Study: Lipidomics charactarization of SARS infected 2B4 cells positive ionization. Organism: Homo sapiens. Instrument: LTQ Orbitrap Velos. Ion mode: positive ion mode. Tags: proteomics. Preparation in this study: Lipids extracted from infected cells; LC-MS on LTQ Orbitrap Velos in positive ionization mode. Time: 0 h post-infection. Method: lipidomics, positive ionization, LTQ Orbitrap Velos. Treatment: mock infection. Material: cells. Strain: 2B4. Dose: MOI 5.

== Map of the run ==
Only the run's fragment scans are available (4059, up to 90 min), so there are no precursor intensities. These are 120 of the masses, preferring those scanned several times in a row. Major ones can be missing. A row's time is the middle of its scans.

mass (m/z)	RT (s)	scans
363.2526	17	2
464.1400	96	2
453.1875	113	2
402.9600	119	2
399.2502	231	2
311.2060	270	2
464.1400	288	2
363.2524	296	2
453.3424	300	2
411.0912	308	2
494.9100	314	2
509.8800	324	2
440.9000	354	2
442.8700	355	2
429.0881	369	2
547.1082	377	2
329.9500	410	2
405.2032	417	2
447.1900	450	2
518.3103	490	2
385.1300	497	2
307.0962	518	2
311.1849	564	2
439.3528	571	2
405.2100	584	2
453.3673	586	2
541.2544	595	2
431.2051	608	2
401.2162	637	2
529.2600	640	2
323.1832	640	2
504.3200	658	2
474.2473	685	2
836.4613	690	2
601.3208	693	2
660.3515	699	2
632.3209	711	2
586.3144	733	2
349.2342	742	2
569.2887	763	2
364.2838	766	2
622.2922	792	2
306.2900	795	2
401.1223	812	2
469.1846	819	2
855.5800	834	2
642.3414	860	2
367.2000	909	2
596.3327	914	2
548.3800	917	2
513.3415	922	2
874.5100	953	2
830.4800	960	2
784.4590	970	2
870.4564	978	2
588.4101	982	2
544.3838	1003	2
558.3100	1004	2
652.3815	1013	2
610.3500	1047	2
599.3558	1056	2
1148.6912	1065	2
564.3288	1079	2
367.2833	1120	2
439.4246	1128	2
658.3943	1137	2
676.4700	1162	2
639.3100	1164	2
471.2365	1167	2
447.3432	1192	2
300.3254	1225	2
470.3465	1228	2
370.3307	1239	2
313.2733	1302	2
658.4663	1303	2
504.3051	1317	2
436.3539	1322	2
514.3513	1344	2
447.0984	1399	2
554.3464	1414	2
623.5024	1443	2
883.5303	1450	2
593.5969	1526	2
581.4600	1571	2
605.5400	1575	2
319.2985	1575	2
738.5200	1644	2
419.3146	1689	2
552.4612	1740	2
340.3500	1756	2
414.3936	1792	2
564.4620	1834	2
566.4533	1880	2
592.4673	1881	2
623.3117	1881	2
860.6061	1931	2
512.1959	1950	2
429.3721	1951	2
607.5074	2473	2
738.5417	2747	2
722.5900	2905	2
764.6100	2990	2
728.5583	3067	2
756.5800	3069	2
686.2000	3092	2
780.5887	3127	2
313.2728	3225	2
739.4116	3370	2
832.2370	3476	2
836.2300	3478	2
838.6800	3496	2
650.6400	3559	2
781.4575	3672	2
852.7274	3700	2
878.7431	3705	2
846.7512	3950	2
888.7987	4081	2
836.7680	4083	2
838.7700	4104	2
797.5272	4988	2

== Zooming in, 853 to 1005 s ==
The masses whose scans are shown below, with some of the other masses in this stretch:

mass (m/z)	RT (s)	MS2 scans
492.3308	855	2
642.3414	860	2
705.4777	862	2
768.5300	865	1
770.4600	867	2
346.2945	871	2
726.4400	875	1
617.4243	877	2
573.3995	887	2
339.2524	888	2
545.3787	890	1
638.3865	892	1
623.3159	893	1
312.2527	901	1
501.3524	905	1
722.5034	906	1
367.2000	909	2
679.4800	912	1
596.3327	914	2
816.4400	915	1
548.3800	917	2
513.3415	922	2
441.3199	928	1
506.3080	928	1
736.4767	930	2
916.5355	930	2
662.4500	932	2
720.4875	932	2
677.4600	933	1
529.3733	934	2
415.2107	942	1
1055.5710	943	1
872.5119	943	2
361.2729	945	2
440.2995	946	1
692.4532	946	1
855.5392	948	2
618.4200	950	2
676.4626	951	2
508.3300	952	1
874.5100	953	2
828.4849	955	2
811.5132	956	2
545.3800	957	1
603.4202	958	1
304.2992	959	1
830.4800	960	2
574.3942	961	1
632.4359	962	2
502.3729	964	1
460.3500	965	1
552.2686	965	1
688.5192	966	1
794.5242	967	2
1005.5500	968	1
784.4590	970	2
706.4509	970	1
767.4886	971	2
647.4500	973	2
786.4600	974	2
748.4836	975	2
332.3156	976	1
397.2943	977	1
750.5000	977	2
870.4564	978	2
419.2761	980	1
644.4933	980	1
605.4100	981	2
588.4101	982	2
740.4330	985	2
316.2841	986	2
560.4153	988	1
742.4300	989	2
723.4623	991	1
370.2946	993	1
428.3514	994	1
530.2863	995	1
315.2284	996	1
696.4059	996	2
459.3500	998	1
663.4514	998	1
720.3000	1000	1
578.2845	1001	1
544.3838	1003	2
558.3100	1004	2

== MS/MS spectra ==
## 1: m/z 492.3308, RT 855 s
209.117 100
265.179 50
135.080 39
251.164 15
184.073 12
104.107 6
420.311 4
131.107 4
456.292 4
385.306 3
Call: Assigned ions: 265.179 C16H25O3+, 251.164 C15H23O3+, 209.117 C12H17O3+, 135.080 C9H11O+. The ion is C28H46NO6+. Likely class: Benzene and substituted derivatives.

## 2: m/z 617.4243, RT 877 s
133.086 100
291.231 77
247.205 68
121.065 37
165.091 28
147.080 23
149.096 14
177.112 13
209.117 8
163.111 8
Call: Assigned ions: 291.231 C19H31O2+, 247.205 C17H27O+, 165.091 C10H13O2+, 147.080 C10H11O+, 133.086 C6H13O3+, 121.065 C8H9O+. [M+H]+ of C33H60O10. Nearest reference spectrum Nonoxynol-9, CCCCCCCCCc1ccc(OCCOCCOCCOCCOCCOCCOCCOCCOCCO)cc1; the fit is partial, so an isomer is as likely.

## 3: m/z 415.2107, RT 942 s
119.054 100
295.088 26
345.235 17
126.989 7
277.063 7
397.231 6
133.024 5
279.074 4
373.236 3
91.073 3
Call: Best ion formula, uncertain: C24H31O6+. This ion alone may not settle the call.

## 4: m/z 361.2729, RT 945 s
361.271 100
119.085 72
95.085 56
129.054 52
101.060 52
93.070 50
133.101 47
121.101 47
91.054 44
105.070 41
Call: Level 3: C23H36O3 | [M+H]+ | *OCC1CO1 with * = one 20:4 acyl chain or isomer.

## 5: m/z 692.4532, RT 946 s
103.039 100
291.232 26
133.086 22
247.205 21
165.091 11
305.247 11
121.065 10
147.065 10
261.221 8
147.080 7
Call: Best ion formula, uncertain: C35H66NO12+. This spectrum alone may not be enough to confirm it.
Candidates for C35H62O12 [M+NH4]+, with the chance of each: CCCCCCCCCc1ccc(OCCOCCOCCOCCOCCOCCOCCOCCOCCOCC(=O)O)cc1: 26%; CCC(C)CCC(CC)c1ccc(OCCOCCOCCOCCOCCOCCOCCOCCOCCOCC(=O)O)cc1: 3%; something else: 71%

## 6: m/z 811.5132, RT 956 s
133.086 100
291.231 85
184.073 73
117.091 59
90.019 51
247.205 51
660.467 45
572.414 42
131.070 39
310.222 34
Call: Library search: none. No confident formula. Low-mass fragments fit 133.086 C6H13O3+, 131.070 C6H11O3+, 117.091 C6H13O2+.

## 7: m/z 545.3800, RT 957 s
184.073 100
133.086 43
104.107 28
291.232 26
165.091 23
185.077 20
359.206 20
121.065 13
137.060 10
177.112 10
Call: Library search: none. No confident formula. Low-mass fragments fit 133.086 C6H13O3+, 121.065 C8H9O+, 104.107 C5H14NO+.

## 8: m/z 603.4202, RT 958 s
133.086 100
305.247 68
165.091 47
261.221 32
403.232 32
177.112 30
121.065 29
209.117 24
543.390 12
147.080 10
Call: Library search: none. No confident formula. Low-mass fragments fit 133.086 C6H13O3+, 121.065 C8H9O+.

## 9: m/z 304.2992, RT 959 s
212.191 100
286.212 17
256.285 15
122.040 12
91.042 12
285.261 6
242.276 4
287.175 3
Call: The ion is C21H38N+. This scan alone may not settle the call. Much of the strong signal is not assigned to this ion.

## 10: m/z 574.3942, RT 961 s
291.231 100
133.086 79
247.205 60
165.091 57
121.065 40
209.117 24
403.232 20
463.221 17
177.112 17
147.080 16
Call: Fragments: 291.231 C19H31O2+, 133.086 C6H13O3+. Tentatively CCCCCCCCCc1ccc(OCCOCCOCCOCCOCCOCCOCCC(=O)O)cc1 (C30H52O9, [M+NH4]+).
Candidates for C30H52O9 [M+NH4]+, with the chance of each: CCCCCCCCCc1ccc(OCCOCCOCCOCCOCCOCCOCCC(=O)O)cc1: 56%; CCCCCCCCCc1ccc(OCCOCCOCCOCCOCCOCCOCC(=O)OC)cc1: 4%; something else: 40%

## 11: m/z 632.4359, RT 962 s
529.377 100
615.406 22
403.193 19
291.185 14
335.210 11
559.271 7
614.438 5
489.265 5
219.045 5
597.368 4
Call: Best ion formula, uncertain: C33H62NO10+. This scan alone may not settle the call.

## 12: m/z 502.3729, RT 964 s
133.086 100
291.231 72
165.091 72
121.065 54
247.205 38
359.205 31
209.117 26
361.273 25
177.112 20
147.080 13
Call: Assigned ions: 359.205 C18H31O7+, 247.205 C17H27O+, 209.117 C12H17O3+, 165.091 C10H13O2+, 147.080 C10H11O+, 121.065 C8H9O+. Tentatively CCCCCCCCCc1ccc(OCCOCCOCCOCCOCCOCCO)cc1 or a related isomer (C27H48O7, [M+NH4]+).
Candidates for C27H48O7 [M+NH4]+, with the chance of each: CCCCCCCCCc1ccc(OCCOCCOCCOCCOCCOCCO)cc1: 37%; CCCCCCC(C)(C)c1ccc(OCCOCCOCCOCCOCCOCCO)cc1: 29%; CCC(C)CCC(CC)c1ccc(OCCOCCOCCOCCOCCOCCO)cc1: 4%; something else: 30%

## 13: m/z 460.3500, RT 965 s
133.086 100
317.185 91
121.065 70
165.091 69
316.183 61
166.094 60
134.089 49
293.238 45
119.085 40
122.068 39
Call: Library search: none. No confident formula. Low-mass fragments fit 133.086 C6H13O3+, 121.065 C8H9O+, 119.085 C9H11+.

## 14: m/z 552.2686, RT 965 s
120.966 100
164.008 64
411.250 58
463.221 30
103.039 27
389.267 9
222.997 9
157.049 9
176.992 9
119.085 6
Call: Peaks explained: 463.221 C23H37NaO6P+, 164.008 C2H8NNaO4P+. C26H44NNaO8P+; most likely C26H44NO8P as [M+Na]+. No structure assigned.
Candidates for C26H44NO8P [M+Na]+, with the chance of each: CCCCCC=CCC=CCC=CCC=CCCCC(=O)OC(COC=O)COP(=O)(O)OCCN (in silico): 14%; CCCCCC=CCC=CCC=CCC=CCCCC(=O)OCC(COP(=O)(O)OCCN)OC=O (in silico): 6%; something else: 80%

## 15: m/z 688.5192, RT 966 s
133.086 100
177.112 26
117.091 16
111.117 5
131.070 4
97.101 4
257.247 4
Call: Fragment formulas: 177.112 C8H17O4+, 133.086 C6H13O3+, 117.091 C6H13O2+. Tentatively CCCCCCCCCCCCOCCOCCOCCOCCOCCOCCOCCOCCOCCOCCOCCO or a related isomer (C34H70O12, [M+NH4]+). Likely class: Organooxygen compounds.

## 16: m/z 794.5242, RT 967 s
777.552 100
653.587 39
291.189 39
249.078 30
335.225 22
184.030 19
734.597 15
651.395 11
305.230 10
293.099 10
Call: The ion is C40H76NO14+. This scan alone may not settle the call. Much of the strong signal is not assigned to this ion.

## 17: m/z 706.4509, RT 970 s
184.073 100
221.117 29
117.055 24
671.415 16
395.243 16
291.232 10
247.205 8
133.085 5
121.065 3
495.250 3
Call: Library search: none. Ranked ion formulas (unconfirmed): C39H64NO10+ 0.62. If C39H64NO10+: assigned ions: 221.117 C13H17O3+, 117.055 C5H9O3+. Mass differences fit H2O + NH3 to 671.415.

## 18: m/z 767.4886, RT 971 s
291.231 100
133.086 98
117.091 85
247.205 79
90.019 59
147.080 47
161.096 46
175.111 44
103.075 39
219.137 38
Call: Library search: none. No confident formula. Low-mass fragments fit 133.086 C6H13O3+, 117.091 C6H13O2+, 103.075 C5H11O2+.

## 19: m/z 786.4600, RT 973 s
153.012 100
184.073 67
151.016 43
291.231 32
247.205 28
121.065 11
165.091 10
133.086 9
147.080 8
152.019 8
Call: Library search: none. No confident formula. Low-mass fragments fit 133.086 C6H13O3+, 121.065 C8H9O+.

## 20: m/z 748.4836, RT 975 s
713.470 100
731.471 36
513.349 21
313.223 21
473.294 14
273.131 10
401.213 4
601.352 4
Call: Best ion formula, uncertain: C38H70NO13+. This scan alone may not settle the call.

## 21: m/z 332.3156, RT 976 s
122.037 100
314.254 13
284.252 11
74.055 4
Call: Best ion formula, uncertain: C19H42NO3+. This scan alone may not settle the call.

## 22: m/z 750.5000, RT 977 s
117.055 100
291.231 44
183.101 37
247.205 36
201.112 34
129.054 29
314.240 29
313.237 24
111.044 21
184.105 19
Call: Tentatively CCCCCCCCCc1ccc(OCCOCCOCCOCCOCCOCCOCCOCCOCCOCCOCC(=O)OC)cc1 (C38H68O13, [M+NH4]+). This scan alone may not settle the call.
Candidates for C38H68O13 [M+NH4]+, with the chance of each: CCCCCCCCCc1ccc(OCCOCCOCCOCCOCCOCCOCCOCCOCCOCCOCC(=O)OC)cc1: 60%; CCCCCCCCCc1ccc(OCCOCCOCCOCCOCCOCCOCCOCCOCCOCCOCCC(=O)O)cc1: 4%; something else: 36%

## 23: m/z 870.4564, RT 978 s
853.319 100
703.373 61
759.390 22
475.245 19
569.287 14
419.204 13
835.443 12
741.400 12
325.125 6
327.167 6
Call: Best ion formula, uncertain: C54H64NO9+. This scan alone may not settle the call.

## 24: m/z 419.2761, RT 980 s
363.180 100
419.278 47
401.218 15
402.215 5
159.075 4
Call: The ion is C23H40NaO5+. This ion alone may not settle the call. Much of the strong signal is not assigned to this ion.

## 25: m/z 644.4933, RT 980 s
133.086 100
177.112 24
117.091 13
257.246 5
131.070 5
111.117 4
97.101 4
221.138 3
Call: Assigned product ions: 177.112 C8H17O4+, 133.086 C6H13O3+. Tentatively CCCCCCCCCCCCOCCOCCOCCOCCOCCOCCOCCOCCOCCOCCO or a related isomer (C32H66O11, [M+NH4]+).

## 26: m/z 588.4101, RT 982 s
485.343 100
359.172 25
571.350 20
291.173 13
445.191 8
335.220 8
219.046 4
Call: Best ion formula, uncertain: C31H58NO9+. This scan alone may not settle the call.

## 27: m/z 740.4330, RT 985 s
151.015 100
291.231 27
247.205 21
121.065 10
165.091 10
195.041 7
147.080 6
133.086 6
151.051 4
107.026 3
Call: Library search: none. Ranked ion formulas (unconfirmed): C35H67NO13P+ 0.28; C40H63NNaO10+ 0.20. Low-mass fragments fit 133.086 C6H13O3+, 121.065 C8H9O+.

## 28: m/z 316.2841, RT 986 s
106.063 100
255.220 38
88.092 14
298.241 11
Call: The ion is C18H38NO3+. This scan alone may not settle the call.

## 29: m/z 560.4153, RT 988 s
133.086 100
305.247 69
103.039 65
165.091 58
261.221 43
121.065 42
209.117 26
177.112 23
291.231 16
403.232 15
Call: Best ion formula, uncertain: C30H58NO8+.
Candidates for C30H54O8 [M+NH4]+, with the chance of each: CCCCCCCCCCc1ccc(OCCOCCOCCOCCOCCOCCOCCO)cc1 (in silico): 7%; CCCCCCCC(C)(C)c1ccc(OCCOCCOCCOCCOCCOCCOCCO)cc1 (in silico): 3%; something else: 90%

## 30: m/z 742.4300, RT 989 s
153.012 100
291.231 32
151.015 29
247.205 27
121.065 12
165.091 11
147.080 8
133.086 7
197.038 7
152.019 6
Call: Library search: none. No confident formula. Low-mass fragments fit 133.086 C6H13O3+, 121.065 C8H9O+.

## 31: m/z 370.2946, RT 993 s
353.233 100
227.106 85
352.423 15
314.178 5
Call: The ion is C21H40NO4+. This scan alone may not settle the call. Much of the strong signal is not assigned to this ion.

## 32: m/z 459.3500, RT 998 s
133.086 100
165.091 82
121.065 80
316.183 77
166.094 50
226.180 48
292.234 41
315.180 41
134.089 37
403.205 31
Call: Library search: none. No confident formula. Low-mass fragments fit 133.086 C6H13O3+, 121.065 C8H9O+.

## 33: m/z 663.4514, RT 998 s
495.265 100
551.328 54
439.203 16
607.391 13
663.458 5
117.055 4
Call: Peaks explained: 551.328 C34H48O4P+, 495.265 C30H40O4P+. Likely Tris(2,4-di-tert-butylphenyl)phosphate, CC(C)(C)c1ccc(OP(=O)(Oc2ccc(C(C)(C)C)cc2C(C)(C)C)Oc2ccc(C(C)(C)C)cc2C(C)(C)C)c(C(C)(C)C)c1 or a close isomer (C42H63O4P, [M+H]+).
Candidates for C42H63O4P [M+H]+, with the chance of each: Tris(2,4-di-tert-butylphenyl)phosphate, CC(C)(C)c1ccc(OP(=O)(Oc2ccc(C(C)(C)C)cc2C(C)(C)C)Oc2ccc(C(C)(C)C)cc2C(C)(C)C)c(C(C)(C)C)c1: 40%; tris(3,5-ditert-butylphenyl) phosphate, CC(C)(C)c1cc(OP(=O)(Oc2cc(C(C)(C)C)cc(C(C)(C)C)c2)Oc2cc(C(C)(C)C)cc(C(C)(C)C)c2)cc(C(C)(C)C)c1: 4%; something else: 56%

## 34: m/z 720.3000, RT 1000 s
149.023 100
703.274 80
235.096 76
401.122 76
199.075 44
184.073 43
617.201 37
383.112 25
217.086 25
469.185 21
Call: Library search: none. Ranked ion formulas (unconfirmed): C39H46NO12+ 0.75. The first would be C39H42O12 as [M+NH4]+. If C39H46NO12+: peaks explained: 703.274 C39H43O12+, 149.023 C8H5O3+. Mass differences fit NH3 to 703.274.

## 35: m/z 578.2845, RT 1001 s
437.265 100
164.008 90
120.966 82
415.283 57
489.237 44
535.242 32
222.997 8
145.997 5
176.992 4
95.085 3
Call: Fragment formulas: 489.237 C25H39NaO6P+, 415.283 C26H39O4+, 164.008 C2H8NNaO4P+. Best ion formula, uncertain: C28H46NNaO8P+.

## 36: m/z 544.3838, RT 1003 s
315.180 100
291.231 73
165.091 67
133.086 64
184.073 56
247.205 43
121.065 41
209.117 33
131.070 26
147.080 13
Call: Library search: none. Ranked ion formulas (unconfirmed): C29H54NO8+ 0.77. If C29H54NO8+: assigned product ions: 315.180 C16H27O6+, 291.231 C19H31O2+, 165.091 C10H13O2+.

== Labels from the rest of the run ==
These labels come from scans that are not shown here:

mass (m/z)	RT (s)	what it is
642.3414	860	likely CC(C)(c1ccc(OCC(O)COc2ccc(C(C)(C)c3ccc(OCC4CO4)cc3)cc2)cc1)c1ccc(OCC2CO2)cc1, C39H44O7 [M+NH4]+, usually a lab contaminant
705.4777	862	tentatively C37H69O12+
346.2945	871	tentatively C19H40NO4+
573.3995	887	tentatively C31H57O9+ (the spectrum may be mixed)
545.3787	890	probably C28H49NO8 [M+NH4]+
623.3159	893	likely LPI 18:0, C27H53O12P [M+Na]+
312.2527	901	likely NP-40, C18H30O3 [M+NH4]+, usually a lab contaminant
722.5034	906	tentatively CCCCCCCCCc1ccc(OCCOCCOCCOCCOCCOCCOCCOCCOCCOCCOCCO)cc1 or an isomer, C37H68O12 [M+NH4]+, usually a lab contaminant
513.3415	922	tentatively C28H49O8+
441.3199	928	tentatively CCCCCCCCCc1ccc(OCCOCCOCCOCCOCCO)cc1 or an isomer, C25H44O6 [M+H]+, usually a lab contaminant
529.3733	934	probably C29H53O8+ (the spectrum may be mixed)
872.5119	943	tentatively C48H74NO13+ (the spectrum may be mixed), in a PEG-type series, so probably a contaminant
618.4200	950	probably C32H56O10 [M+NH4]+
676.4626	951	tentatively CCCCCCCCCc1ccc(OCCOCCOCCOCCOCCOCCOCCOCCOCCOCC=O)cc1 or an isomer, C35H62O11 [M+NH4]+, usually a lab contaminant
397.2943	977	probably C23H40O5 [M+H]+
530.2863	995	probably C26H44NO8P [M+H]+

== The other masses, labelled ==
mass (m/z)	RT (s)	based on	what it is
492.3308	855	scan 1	C28H46NO6+
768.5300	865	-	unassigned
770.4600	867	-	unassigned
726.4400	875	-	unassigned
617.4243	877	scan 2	tentatively Nonoxynol-9 or an isomer, C33H60O10 [M+H]+, usually a lab contaminant
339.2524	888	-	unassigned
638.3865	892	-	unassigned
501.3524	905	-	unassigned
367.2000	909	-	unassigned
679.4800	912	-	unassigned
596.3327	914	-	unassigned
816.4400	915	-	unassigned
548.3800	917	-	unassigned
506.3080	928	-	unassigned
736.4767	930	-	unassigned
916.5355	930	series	probably a PEG-type polymer or detergent, one of a series with steps of C2H4O
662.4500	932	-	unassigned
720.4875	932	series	probably a PEG-type polymer or detergent, one of a series with steps of C2H4O
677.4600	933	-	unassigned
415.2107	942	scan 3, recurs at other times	tentatively C24H31O6+ (perhaps background, or a peak's tail)
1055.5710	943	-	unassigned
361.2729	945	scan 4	probably C23H36O3 [M+H]+, usually a lab contaminant
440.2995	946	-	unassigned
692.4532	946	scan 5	tentatively C35H66NO12+
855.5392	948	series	probably a PEG-type polymer or detergent, one of a series with steps of C2H4O
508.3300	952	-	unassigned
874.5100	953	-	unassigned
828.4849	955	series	probably a PEG-type polymer or detergent, one of a series with steps of C2H4O
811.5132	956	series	probably a PEG-type polymer or detergent, one of a series with steps of C2H4O
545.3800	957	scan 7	unassigned
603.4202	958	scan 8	unassigned
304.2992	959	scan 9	probably C21H38N+ (the spectrum may be mixed)
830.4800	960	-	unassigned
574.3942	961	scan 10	tentatively CCCCCCCCCc1ccc(OCCOCCOCCOCCOCCOCCOCCC(=O)O)cc1, C30H52O9 [M+NH4]+, usually a lab contaminant
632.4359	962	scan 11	tentatively C33H62NO10+, in a PEG-type series, so probably a contaminant
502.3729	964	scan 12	tentatively CCCCCCCCCc1ccc(OCCOCCOCCOCCOCCOCCO)cc1 or an isomer, C27H48O7 [M+NH4]+, usually a lab contaminant
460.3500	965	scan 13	unassigned
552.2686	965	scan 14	probably C26H44NO8P [M+Na]+
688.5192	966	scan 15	tentatively CCCCCCCCCCCCOCCOCCOCCOCCOCCOCCOCCOCCOCCOCCOCCO or an isomer, C34H70O12 [M+NH4]+, usually a lab contaminant
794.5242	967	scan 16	probably C40H76NO14+ (the spectrum may be mixed)
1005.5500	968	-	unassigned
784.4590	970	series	probably a PEG-type polymer or detergent, one of a series with steps of C2H4O
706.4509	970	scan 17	unassigned
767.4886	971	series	probably a PEG-type polymer or detergent, one of a series with steps of C2H4O
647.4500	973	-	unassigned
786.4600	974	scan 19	unassigned
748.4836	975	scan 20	tentatively C38H70NO13+
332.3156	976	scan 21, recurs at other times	tentatively C19H42NO3+ (perhaps background, or a peak's tail)
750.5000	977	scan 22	tentatively CCCCCCCCCc1ccc(OCCOCCOCCOCCOCCOCCOCCOCCOCCOCCOCC(=O)OC)cc1, C38H68O13 [M+NH4]+, usually a lab contaminant
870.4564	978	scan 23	tentatively C54H64NO9+
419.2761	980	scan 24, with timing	probably [M+Na]+ of the molecule that gives 397.2943 (C23H40O5)
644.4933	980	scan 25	tentatively CCCCCCCCCCCCOCCOCCOCCOCCOCCOCCOCCOCCOCCOCCO or an isomer, C32H66O11 [M+NH4]+, usually a lab contaminant
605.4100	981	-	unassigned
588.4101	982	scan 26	tentatively C31H58NO9+, in a PEG-type series, so probably a contaminant
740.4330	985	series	probably a PEG-type polymer or detergent, one of a series with steps of C2H4O
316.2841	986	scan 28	probably C18H38NO3+
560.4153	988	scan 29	tentatively C30H58NO8+
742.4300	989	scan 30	unassigned
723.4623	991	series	probably a PEG-type polymer or detergent, one of a series with steps of C2H4O
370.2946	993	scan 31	probably C21H40NO4+ (the spectrum may be mixed)
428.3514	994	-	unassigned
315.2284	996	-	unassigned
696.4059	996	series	probably a PEG-type polymer or detergent, one of a series with steps of C2H4O
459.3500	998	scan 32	unassigned
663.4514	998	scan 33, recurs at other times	likely Tris(2,4-di-tert-butylphenyl)phosphate or an isomer, C42H63O4P [M+H]+, usually a lab contaminant (perhaps background, or a peak's tail)
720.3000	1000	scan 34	unassigned
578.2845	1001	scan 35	tentatively C28H46NNaO8P+
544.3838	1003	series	probably a PEG-type polymer or detergent, one of a series with steps of C2H4O
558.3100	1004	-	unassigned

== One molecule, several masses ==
- At 977 s, 2 masses probably come from one molecule, C23H40O5: 397.2943 [M+H]+ and 419.2761 [M+Na]+.